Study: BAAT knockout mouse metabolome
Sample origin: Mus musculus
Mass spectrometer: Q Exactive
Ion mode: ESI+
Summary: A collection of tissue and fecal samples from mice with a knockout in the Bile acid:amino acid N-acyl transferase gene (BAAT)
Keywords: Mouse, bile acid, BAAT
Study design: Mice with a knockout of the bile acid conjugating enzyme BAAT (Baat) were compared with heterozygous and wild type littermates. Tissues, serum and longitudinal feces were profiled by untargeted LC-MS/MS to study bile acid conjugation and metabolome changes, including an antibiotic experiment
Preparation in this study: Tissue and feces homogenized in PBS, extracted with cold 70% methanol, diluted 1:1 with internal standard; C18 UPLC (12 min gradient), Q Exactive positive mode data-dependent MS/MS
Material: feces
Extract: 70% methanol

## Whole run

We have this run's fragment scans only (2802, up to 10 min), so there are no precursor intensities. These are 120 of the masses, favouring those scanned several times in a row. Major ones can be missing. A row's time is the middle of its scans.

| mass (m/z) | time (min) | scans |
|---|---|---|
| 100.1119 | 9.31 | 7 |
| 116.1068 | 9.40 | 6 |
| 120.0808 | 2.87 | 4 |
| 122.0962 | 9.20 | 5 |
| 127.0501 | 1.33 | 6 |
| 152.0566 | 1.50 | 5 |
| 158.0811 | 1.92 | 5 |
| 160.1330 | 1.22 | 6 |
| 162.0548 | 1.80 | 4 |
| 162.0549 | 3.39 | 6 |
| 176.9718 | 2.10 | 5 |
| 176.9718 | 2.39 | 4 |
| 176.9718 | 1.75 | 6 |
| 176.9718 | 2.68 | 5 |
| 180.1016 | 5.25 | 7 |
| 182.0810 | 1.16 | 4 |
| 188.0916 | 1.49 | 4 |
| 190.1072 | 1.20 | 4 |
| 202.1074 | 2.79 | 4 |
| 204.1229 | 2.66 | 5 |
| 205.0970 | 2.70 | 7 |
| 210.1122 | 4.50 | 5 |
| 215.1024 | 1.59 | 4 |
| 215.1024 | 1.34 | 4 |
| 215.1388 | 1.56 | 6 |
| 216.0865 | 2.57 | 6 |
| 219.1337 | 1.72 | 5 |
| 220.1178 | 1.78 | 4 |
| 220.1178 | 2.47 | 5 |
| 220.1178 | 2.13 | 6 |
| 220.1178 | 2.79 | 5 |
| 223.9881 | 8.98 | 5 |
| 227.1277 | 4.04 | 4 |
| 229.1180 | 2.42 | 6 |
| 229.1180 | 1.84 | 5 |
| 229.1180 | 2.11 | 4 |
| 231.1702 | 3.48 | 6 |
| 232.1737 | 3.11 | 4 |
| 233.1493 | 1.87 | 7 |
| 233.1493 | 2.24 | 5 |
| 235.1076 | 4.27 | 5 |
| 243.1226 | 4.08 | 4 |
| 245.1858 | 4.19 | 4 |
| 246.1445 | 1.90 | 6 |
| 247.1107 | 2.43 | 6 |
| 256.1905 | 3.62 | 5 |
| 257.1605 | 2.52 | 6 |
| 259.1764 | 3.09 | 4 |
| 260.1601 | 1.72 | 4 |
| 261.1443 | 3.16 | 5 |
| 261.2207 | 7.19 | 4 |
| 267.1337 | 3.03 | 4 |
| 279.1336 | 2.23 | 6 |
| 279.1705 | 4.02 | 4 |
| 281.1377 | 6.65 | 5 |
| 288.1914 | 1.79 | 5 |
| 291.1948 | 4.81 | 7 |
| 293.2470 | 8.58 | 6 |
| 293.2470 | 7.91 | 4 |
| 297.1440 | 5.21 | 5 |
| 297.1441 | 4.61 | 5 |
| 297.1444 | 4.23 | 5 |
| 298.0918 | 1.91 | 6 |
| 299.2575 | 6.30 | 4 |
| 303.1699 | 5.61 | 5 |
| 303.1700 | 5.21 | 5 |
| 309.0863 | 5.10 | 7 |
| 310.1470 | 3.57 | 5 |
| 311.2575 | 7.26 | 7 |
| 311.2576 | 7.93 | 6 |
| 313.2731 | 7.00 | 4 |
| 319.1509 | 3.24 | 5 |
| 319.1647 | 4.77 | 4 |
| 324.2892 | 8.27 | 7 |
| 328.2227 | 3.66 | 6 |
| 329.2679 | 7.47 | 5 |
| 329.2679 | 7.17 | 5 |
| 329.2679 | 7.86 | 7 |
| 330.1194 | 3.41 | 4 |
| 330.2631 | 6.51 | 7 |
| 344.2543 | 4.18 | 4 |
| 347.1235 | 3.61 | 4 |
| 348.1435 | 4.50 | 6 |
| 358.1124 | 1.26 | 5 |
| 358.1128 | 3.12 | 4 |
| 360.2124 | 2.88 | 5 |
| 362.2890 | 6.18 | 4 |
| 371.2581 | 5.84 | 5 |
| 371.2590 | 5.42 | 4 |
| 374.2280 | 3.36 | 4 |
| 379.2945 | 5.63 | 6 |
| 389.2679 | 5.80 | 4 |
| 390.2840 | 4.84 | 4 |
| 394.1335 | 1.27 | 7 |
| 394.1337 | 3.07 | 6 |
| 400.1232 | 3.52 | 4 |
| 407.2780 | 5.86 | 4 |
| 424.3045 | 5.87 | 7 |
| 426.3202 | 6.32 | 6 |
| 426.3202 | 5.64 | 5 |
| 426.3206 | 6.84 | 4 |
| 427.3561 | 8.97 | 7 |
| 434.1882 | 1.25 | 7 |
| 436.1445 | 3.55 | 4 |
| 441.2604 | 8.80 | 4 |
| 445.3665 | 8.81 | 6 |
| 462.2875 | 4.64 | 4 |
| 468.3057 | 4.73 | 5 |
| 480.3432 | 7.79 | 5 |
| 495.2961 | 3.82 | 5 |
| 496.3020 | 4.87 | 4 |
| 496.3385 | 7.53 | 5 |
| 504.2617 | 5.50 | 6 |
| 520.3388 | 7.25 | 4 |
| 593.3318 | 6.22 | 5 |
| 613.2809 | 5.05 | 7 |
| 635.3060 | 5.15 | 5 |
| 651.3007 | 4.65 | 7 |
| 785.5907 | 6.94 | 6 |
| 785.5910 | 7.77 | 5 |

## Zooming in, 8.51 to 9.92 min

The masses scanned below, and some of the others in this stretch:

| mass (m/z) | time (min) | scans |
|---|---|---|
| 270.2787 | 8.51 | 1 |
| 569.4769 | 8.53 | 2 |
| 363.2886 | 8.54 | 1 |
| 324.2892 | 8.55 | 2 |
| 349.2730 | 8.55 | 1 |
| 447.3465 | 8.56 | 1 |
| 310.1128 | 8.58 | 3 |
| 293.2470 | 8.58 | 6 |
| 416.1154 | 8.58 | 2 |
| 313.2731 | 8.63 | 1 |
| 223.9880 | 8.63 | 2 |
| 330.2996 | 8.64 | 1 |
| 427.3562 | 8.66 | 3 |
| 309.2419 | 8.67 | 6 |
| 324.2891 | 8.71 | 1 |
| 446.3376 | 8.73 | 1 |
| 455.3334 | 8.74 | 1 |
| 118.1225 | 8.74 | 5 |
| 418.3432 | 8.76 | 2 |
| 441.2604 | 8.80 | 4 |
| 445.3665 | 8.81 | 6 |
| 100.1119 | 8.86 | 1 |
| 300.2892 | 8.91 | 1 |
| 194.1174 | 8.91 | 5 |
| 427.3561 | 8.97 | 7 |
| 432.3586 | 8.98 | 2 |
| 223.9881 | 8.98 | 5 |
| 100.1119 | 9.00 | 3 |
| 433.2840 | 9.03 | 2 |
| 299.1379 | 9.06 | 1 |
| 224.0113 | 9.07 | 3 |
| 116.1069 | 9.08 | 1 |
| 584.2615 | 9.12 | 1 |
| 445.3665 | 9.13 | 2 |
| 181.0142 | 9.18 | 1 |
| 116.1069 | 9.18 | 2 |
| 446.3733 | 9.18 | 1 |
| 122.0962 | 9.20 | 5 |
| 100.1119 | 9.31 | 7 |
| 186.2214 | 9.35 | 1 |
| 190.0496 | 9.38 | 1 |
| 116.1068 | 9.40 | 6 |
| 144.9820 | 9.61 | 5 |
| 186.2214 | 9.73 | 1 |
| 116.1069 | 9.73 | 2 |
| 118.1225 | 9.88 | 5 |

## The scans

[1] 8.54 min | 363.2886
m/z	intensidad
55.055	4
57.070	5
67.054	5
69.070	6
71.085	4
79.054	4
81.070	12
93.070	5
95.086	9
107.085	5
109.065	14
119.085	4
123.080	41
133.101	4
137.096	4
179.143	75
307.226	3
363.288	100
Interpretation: [M+H]+ of C23H38O3; a weak lead is methyl 11-(3,4-dimethyl-5-pentylfuran-2-yl)undec-10-enoate, CCCCCc1oc(C=CCCCCCCCCC(=O)OC)c(C)c1C or something close to it. Confidence 0.58. Class: Fatty Acyls.
Peaks:
  m/z 55.055 C4H7+
  m/z 57.070 C4H9+
  m/z 67.054 C5H7+
  m/z 69.070 C5H9+
  m/z 71.085 C5H11+
  m/z 79.054 C6H7+
  m/z 81.070 C6H9+
  m/z 93.070 C7H9+
  m/z 95.086 C7H11+
  m/z 107.085 C8H11+
  m/z 109.065 C7H9O+
  m/z 119.085 C9H11+
  m/z 123.080 C8H11O+
  m/z 133.101 C10H13+
  m/z 137.096 C9H13O+
  m/z 179.143 C12H19O+
  m/z 307.226 C19H31O3+ (loss of C4H8)
  m/z 363.288 C23H39O3+ (precursor)

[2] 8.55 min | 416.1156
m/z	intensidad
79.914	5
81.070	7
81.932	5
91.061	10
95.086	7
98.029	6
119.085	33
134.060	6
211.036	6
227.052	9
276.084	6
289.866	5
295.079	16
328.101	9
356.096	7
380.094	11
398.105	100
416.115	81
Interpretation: [M+Na]+ of C15H23NO11; a weak lead is CC(=O)NC1C(O)CC(O)(C(=O)O)OC1C(OC(C)=O)C(O)COC(C)=O or something close to it. This ion alone may not settle the call. Confidence 0.50.
Peaks:
  m/z 81.070 C6H9+
  m/z 95.086 C7H11+
  m/z 119.085 C9H11+
  m/z 134.060 C8H8NO+
  m/z 227.052 C8H12NaO6+
  m/z 276.084 C12H15NNaO5+
  m/z 295.079 C12H16NaO7+
  m/z 356.096 C15H18NO9+
  m/z 398.105 C15H21NNaO10+ (loss of H2O)
  m/z 416.115 C15H23NNaO11+ (precursor)

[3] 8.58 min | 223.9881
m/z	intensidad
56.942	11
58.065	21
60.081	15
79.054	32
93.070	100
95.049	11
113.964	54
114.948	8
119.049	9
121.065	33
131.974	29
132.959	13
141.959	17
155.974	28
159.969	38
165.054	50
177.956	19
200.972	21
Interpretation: Likely inorganic or metal-containing ion. Confidence 0.80.

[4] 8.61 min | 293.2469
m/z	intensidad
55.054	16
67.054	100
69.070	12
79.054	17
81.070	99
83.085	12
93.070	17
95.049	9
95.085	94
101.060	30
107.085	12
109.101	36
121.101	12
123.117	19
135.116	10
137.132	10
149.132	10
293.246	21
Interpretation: A weak lead: FA 18:3 methyl ester, C19H32O2, [M+H]+. Confidence 0.58.
Peaks:
  m/z 55.054 C4H7+
  m/z 67.054 C5H7+
  m/z 69.070 C5H9+
  m/z 79.054 C6H7+
  m/z 81.070 C6H9+
  m/z 83.085 C6H11+
  m/z 93.070 C7H9+
  m/z 95.049 C6H7O+
  m/z 95.085 C7H11+
  m/z 101.060 C5H9O2+
  m/z 107.085 C8H11+
  m/z 109.101 C8H13+
  m/z 121.101 C9H13+
  m/z 123.117 C9H15+
  m/z 135.116 C10H15+
  m/z 137.132 C10H17+
  m/z 149.132 C11H17+
  m/z 293.246 C19H33O2+ (precursor)

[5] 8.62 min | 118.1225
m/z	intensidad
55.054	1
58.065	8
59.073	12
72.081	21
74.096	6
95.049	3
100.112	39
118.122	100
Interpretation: [M+H]+ of C6H15NO, probably N,N-Diethylethanolamine, CCN(CC)CCO. Confidence 0.88. Class: Organonitrogen compounds.
Possible structures for C6H15NO [M+H]+ (probability):
  N,N-Diethylethanolamine, CCN(CC)CCO, p=88%
  none of these, p=12%
Peaks:
  m/z 58.065 C3H8N+ (loss of C3H8O)
  m/z 72.081 C4H10N+ (loss of C2H6O)
  m/z 74.096 C4H12N+ (loss of C2H4O)
  m/z 100.112 C6H14N+ (loss of H2O)
  m/z 118.122 C6H16NO+ (precursor)

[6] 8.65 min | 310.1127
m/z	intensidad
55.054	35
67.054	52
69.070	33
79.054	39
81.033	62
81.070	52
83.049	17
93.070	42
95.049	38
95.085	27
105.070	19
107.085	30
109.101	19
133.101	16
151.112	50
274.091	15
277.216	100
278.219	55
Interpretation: Composition C11H20NO9+; not identified further. This scan alone may not settle the call. Confidence 0.97.
Peaks:
  m/z 55.054 C4H7+
  m/z 67.054 C5H7+
  m/z 69.070 C5H9+
  m/z 79.054 C6H7+
  m/z 81.033 C5H5O+
  m/z 81.070 C6H9+
  m/z 83.049 C5H7O+
  m/z 93.070 C7H9+
  m/z 95.049 C6H7O+
  m/z 95.085 C7H11+
  m/z 105.070 C8H9+
  m/z 107.085 C8H11+
  m/z 109.101 C8H13+
  m/z 133.101 C10H13+
  m/z 151.112 C10H15O+
  m/z 274.091 C11H16NO7+ (loss of 2 H2O)

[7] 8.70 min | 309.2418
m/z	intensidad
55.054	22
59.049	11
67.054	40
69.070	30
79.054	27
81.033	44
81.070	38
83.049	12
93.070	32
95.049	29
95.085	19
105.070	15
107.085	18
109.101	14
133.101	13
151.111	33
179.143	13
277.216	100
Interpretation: A weak lead: FA 18:3;O methyl ester, C19H32O3, [M+H]+. Confidence 0.63.
Peaks:
  m/z 55.054 C4H7+
  m/z 59.049 C3H7O+
  m/z 67.054 C5H7+
  m/z 69.070 C5H9+
  m/z 79.054 C6H7+
  m/z 81.033 C5H5O+
  m/z 81.070 C6H9+
  m/z 83.049 C5H7O+
  m/z 93.070 C7H9+
  m/z 95.049 C6H7O+
  m/z 95.085 C7H11+
  m/z 105.070 C8H9+
  m/z 107.085 C8H11+
  m/z 109.101 C8H13+
  m/z 133.101 C10H13+
  m/z 151.111 C10H15O+
  m/z 179.143 C12H19O+
  m/z 277.216 C18H29O2+ (loss of CH4O)

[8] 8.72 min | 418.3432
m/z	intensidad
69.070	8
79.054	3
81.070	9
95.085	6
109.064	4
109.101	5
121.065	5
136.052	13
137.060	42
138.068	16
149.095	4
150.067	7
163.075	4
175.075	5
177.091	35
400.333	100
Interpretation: Candidate ion formulas, none certain: C25H44N3O2+, score 0.62. The first would be C25H43N3O2 as [M+H]+. Under C25H44N3O2+: fragments: 400.333 C25H42N3O+, 177.091 C11H13O2+, 175.075 C11H11O2+, 137.060 C8H9O2+, 121.065 C8H9O+, 109.101 C8H13+, 95.085 C7H11+, 81.070 C6H9+, 69.070 C5H9+. Mass differences fit H2O to 400.333.

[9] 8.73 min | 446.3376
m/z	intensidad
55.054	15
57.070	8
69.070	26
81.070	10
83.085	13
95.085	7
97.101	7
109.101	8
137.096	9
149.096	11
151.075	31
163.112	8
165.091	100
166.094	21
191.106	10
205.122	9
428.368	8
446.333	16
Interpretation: Candidate ion formulas, none certain: C24H49NO4P+, score 0.13. Low-mass fragments fit 163.112 C11H15O+, 149.096 C10H13O+, 137.096 C9H13O+, 109.101 C8H13+, 97.101 C7H13+, 95.085 C7H11+, 83.085 C6H11+, 81.070 C6H9+, 69.070 C5H9+, 57.070 C4H9+, 55.054 C4H7+.

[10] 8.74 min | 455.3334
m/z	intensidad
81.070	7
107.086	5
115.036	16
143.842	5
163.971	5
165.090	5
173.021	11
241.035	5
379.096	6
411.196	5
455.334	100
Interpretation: Best ion formula, uncertain: C24H48NaO6+.

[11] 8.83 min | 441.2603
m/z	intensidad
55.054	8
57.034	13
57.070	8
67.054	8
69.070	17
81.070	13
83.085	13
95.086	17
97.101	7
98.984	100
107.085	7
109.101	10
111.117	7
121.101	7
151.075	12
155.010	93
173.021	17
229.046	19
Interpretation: A weak lead: LPG O-14:1, C20H41O8P, [M+H]+. Confidence 0.62.
Peaks:
  m/z 55.054 C4H7+
  m/z 57.034 C3H5O+
  m/z 57.070 C4H9+
  m/z 67.054 C5H7+
  m/z 69.070 C5H9+
  m/z 81.070 C6H9+
  m/z 83.085 C6H11+
  m/z 95.086 C7H11+
  m/z 97.101 C7H13+
  m/z 98.984 H4O4P+
  m/z 107.085 C8H11+
  m/z 109.101 C8H13+
  m/z 111.117 C8H15+
  m/z 121.101 C9H13+
  m/z 151.075 C9H11O2+
  m/z 155.010 C3H8O5P+
  m/z 173.021 C3H10O6P+
  m/z 229.046 C6H14O7P+

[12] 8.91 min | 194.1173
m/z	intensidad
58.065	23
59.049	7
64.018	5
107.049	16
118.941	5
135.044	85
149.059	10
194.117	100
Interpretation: [M]+ of C11H16NO2; best candidate, uncertain: (4-carboxyphenyl)methyl-trimethylazanium, C[N+](C)(C)Cc1ccc(C(=O)O)cc1. Confidence 0.56.
Possible structures for C11H16NO2 [M]+ (probability):
  (4-carboxyphenyl)methyl-trimethylazanium, C[N+](C)(C)Cc1ccc(C(=O)O)cc1, p=56%
  (3-carboxyphenyl)methyl-trimethylazanium, C[N+](C)(C)Cc1cccc(C(=O)O)c1, p=6%
  none of these, p=38%
Peaks:
  m/z 58.065 C3H8N+
  m/z 59.049 C3H7O+
  m/z 64.018 C4H2N+
  m/z 107.049 C7H7O+ (loss of C4H9NO)
  m/z 135.044 C8H7O2+ (loss of C3H9N)
  m/z 149.059 C9H9O2+ (loss of C2H7N)
  m/z 194.117 C11H16NO2+ (precursor)

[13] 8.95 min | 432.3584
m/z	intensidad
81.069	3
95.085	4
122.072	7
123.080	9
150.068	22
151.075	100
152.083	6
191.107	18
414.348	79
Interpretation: Candidate ion formulas, none certain: C26H46N3O2+, score 0.84. The first would be C26H45N3O2 as [M+H]+. Under C26H46N3O2+: peaks explained: 414.348 C26H44N3O+, 191.107 C12H15O2+, 151.075 C9H11O2+, 123.080 C8H11O+, 95.085 C7H11+. Mass differences fit H2O to 414.348.

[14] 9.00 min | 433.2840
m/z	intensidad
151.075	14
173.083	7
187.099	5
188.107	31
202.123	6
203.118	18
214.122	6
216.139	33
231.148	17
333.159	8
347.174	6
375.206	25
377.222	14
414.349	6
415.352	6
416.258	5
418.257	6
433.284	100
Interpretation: Composition C28H37N2O2+; not identified further. Confidence 0.96. Class: Quinolines and derivatives.
Peaks:
  m/z 151.075 C9H11O2+
  m/z 173.083 C11H11NO+•
  m/z 187.099 C12H13NO+•
  m/z 188.107 C12H14NO+
  m/z 202.123 C13H16NO+
  m/z 203.118 C12H15N2O+
  m/z 214.122 C14H16NO+
  m/z 231.148 C14H19N2O+
  m/z 333.159 C21H21N2O2+
  m/z 347.174 C22H23N2O2+ (loss of C6H14)
  m/z 375.206 C24H27N2O2+ (loss of C4H10)
  m/z 377.222 C24H29N2O2+ (loss of C4H8)
  m/z 416.258 C28H34NO2+ (loss of NH3)
  m/z 433.284 C28H37N2O2+ (precursor)

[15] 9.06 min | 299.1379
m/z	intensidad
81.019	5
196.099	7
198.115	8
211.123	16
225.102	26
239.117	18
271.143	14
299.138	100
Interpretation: Likely formula C17H18N2O3 ([M+H]+, ion C17H19N2O3+). This scan alone may not settle the call. Confidence 0.87.
Peaks:
  m/z 196.099 C13H12N2+•
  m/z 198.115 C13H14N2+•
  m/z 211.123 C14H15N2+ (loss of C3H4O3)
  m/z 225.102 C14H13N2O+ (loss of C3H6O2)
  m/z 239.117 C15H15N2O+ (loss of C2H4O2)
  m/z 271.143 C16H19N2O2+ (loss of CO)
  m/z 299.138 C17H19N2O3+ (precursor)

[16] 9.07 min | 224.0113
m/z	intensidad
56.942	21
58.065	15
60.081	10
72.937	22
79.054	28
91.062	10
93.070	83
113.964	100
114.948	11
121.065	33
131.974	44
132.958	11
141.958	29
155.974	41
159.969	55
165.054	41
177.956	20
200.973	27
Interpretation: Likely inorganic or metal-containing ion. This scan alone may not settle the call. Confidence 0.78.

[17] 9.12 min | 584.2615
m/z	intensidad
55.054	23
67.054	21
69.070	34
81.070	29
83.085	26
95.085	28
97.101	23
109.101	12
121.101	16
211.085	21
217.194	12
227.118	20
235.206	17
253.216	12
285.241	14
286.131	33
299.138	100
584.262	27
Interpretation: Low-mass fragments fit 121.101 C9H13+, 109.101 C8H13+, 97.101 C7H13+, 95.085 C7H11+, 83.085 C6H11+, 81.070 C6H9+, 69.070 C5H9+, 67.054 C5H7+, 55.054 C4H7+.

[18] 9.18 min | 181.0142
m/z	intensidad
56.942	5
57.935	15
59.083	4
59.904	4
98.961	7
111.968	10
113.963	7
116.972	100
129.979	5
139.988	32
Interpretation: Likely inorganic or metal-containing ion. Confidence 0.80.

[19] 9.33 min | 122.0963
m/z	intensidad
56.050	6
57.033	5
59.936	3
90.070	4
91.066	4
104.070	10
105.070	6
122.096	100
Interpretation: Composition C8H12N+; not identified further.

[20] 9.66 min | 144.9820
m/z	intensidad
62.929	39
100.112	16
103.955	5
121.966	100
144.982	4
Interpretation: Likely inorganic or metal-containing ion. Confidence 0.80.

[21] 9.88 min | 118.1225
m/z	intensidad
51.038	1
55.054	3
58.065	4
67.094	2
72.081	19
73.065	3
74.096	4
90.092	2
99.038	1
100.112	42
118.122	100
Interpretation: [M+H]+ of C6H15NO, probably N,N-Diethylethanolamine, CCN(CC)CCO. Confidence 0.88. Class: Organonitrogen compounds.
Possible structures for C6H15NO [M+H]+ (probability):
  N,N-Diethylethanolamine, CCN(CC)CCO, p=88%
  none of these, p=12%
Peaks:
  m/z 55.054 C4H7+
  m/z 58.065 C3H8N+ (loss of C3H8O)
  m/z 72.081 C4H10N+ (loss of C2H6O)
  m/z 73.065 C4H9O+ (loss of C2H7N)
  m/z 74.096 C4H12N+ (loss of C2H4O)
  m/z 100.112 C6H14N+ (loss of H2O)
  m/z 118.122 C6H16NO+ (precursor)

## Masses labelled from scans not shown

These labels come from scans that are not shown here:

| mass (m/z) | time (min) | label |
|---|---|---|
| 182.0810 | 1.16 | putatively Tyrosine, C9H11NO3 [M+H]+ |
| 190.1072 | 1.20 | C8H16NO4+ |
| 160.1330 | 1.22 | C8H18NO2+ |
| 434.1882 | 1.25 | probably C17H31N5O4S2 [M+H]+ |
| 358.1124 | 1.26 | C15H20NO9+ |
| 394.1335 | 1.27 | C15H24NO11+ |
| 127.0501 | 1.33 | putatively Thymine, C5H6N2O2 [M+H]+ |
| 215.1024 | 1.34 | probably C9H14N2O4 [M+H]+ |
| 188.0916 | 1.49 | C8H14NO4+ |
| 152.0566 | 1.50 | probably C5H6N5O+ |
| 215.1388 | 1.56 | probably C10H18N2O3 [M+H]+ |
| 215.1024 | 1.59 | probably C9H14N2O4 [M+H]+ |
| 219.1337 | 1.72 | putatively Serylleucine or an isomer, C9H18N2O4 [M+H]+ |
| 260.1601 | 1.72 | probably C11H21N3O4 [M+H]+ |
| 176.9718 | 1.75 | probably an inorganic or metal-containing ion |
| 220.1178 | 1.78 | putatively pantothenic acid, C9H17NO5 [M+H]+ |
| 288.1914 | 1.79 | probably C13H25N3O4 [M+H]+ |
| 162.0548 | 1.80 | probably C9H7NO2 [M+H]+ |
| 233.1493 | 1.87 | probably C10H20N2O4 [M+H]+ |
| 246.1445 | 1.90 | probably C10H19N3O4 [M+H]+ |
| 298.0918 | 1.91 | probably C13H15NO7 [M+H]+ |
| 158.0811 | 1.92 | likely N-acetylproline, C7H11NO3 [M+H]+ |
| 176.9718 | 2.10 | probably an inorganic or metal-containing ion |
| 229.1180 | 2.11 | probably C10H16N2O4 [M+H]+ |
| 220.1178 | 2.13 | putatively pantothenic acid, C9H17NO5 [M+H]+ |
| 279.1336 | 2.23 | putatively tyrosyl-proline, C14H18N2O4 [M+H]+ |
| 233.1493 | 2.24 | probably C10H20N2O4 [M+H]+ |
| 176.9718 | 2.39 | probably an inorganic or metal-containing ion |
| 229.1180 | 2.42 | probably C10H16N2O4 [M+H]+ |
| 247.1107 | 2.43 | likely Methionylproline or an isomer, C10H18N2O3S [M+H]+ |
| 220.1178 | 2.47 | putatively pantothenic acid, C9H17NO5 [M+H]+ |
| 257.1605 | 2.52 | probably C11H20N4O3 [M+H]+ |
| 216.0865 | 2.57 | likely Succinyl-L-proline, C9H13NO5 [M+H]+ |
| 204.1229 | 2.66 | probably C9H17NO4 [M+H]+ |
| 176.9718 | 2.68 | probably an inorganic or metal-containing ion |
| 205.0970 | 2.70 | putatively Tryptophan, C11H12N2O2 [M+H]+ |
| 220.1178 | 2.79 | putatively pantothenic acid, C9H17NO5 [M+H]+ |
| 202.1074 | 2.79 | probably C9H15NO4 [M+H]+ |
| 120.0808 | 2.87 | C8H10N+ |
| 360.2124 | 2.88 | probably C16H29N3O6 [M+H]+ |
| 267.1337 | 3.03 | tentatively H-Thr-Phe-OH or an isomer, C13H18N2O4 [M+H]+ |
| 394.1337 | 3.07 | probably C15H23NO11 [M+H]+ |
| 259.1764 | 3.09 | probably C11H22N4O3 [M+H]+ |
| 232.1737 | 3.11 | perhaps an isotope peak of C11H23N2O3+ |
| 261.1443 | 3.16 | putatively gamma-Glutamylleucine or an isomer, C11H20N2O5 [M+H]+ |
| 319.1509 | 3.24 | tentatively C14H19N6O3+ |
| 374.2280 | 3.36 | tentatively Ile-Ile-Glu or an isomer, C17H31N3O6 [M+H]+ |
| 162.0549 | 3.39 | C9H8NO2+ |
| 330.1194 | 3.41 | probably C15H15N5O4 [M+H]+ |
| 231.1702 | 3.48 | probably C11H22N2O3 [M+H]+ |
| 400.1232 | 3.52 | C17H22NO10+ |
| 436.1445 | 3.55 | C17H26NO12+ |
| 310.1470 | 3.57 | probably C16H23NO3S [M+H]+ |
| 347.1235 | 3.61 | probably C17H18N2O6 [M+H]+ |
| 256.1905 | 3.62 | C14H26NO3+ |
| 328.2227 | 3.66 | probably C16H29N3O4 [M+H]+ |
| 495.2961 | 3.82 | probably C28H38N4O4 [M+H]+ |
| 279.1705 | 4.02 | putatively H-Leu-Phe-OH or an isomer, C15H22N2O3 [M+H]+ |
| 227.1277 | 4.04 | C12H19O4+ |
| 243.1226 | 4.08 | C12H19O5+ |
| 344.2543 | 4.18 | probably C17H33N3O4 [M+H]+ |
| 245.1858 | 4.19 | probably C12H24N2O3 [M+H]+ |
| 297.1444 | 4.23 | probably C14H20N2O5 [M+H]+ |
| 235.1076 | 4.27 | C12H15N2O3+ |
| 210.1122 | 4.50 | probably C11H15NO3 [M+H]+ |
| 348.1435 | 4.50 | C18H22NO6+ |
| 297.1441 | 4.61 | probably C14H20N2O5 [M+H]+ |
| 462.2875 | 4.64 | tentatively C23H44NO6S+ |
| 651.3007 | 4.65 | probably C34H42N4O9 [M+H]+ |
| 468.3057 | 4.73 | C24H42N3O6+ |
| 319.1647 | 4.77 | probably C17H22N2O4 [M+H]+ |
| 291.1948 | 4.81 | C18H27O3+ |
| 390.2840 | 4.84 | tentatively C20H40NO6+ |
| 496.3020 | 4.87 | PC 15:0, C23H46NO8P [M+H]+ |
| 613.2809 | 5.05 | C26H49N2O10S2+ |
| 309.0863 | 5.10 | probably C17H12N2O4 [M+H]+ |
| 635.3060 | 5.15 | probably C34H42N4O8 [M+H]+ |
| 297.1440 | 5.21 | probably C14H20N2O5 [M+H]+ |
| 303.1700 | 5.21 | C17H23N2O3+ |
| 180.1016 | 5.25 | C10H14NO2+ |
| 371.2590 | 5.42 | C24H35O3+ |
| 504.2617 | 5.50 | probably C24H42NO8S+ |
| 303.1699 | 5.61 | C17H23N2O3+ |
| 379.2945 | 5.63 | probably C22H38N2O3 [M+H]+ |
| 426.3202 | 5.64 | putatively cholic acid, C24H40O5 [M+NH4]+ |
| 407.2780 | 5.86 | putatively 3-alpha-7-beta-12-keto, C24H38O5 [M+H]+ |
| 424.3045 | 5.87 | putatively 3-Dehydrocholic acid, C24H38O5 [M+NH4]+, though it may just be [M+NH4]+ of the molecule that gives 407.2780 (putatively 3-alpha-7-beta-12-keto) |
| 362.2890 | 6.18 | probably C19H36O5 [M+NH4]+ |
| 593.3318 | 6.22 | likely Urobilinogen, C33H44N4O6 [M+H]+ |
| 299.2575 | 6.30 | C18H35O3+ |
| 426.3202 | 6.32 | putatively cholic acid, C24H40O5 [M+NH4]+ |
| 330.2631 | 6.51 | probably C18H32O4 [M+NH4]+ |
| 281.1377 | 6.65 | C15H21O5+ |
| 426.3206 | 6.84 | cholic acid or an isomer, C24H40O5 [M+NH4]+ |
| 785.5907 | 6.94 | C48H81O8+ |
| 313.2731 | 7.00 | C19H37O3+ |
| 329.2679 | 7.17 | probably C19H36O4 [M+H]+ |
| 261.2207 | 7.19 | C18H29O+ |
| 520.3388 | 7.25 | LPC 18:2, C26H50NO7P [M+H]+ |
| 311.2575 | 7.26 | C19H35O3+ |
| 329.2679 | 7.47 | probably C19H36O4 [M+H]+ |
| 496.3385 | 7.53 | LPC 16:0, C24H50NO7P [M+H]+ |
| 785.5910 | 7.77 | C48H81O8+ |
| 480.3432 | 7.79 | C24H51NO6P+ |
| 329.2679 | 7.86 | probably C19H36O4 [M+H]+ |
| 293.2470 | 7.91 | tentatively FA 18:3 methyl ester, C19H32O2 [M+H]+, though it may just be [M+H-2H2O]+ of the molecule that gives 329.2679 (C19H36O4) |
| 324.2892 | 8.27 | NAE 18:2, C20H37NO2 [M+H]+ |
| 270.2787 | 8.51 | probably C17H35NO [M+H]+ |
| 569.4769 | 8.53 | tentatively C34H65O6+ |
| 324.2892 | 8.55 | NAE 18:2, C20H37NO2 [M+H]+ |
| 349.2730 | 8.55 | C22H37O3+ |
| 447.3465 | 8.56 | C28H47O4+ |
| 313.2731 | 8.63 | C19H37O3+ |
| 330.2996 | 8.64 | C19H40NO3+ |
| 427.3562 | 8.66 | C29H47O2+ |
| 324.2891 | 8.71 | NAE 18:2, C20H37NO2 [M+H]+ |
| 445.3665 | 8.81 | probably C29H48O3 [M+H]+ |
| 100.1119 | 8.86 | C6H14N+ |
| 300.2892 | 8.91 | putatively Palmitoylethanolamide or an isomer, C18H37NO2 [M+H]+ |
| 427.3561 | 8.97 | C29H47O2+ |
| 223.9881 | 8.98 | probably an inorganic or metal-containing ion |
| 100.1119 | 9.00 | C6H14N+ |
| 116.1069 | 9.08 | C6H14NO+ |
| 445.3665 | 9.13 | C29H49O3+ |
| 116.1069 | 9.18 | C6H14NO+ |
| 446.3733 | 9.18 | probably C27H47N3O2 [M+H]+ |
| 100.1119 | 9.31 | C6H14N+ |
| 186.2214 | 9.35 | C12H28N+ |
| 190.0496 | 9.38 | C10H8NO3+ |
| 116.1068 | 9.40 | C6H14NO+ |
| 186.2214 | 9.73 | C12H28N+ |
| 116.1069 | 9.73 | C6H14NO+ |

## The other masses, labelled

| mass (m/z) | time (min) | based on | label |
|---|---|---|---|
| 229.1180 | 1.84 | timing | probably [M+H-NH3]+ of the molecule that gives 246.1445 (C10H19N3O4) |
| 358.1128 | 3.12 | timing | probably [M+H-2H2O]+ of the molecule that gives 394.1337 (C15H23NO11) |
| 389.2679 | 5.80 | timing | probably [M+H-H2O]+ of the molecule that gives 407.2780 (putatively 3-alpha-7-beta-12-keto) |
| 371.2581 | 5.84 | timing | probably [M+H-2H2O]+ of the molecule that gives 407.2780 (putatively 3-alpha-7-beta-12-keto) |
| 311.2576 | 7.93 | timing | probably [M+H-H2O]+ of the molecule that gives 329.2679 (C19H36O4) |
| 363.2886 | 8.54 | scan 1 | tentatively methyl 11-(3,4-dimethyl-5-pentylfuran-2-yl)undec-10-enoate or an isomer, C23H38O3 [M+H]+ |
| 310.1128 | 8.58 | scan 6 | probably C11H20NO9+ |
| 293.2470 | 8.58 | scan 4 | tentatively FA 18:3 methyl ester, C19H32O2 [M+H]+ |
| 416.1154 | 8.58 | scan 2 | tentatively CC(=O)NC1C(O)CC(O)(C(=O)O)OC1C(OC(C)=O)C(O)COC(C)=O or an isomer, C15H23NO11 [M+Na]+ |
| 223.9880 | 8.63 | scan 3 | probably an inorganic or metal-containing ion |
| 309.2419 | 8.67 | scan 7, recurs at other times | tentatively FA 18:3;O methyl ester, C19H32O3 [M+H]+ (perhaps background, or a peak's tail) |
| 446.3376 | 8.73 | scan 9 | unknown |
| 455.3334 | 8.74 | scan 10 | tentatively C24H48NaO6+ |
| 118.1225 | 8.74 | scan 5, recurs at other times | likely N,N-Diethylethanolamine, C6H15NO [M+H]+, usually a lab contaminant (perhaps background, or a peak's tail) |
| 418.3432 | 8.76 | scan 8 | unknown |
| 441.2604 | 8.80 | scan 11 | tentatively LPG O-14:1, C20H41O8P [M+H]+ |
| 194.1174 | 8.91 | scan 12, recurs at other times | tentatively (4-carboxyphenyl)methyl-trimethylazanium, C11H16NO2 [M]+, usually a lab contaminant (perhaps background, or a peak's tail) |
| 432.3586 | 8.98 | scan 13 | unknown |
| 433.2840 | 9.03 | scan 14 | C28H37N2O2+ |
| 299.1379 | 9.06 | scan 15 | probably C17H18N2O3 [M+H]+ |
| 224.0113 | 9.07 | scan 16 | probably an inorganic or metal-containing ion |
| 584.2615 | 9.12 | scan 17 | unknown |
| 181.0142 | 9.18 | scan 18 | probably an inorganic or metal-containing ion |
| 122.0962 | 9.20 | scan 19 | probably C8H12N+ |
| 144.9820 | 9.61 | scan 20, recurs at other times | probably an inorganic or metal-containing ion (perhaps background, or a peak's tail) |
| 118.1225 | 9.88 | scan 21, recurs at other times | likely N,N-Diethylethanolamine, C6H15NO [M+H]+, usually a lab contaminant (perhaps background, or a peak's tail) |

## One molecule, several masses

- At 1.90 min, 2 masses probably come from one molecule, C10H19N3O4: 246.1445 [M+H]+ and 229.1180 [M+H-NH3]+.
- At 3.07 min, 2 masses probably come from one molecule, C15H23NO11: 394.1337 [M+H]+ and 358.1128 [M+H-2H2O]+.
- At 5.86 min, 3 masses probably come from one molecule, putatively 3-alpha-7-beta-12-keto (C24H38O5): 407.2780 [M+H]+, 389.2679 [M+H-H2O]+ and 371.2581 [M+H-2H2O]+.
- At 7.86 min, 2 masses probably come from one molecule, C19H36O4: 329.2679 [M+H]+ and 311.2576 [M+H-H2O]+.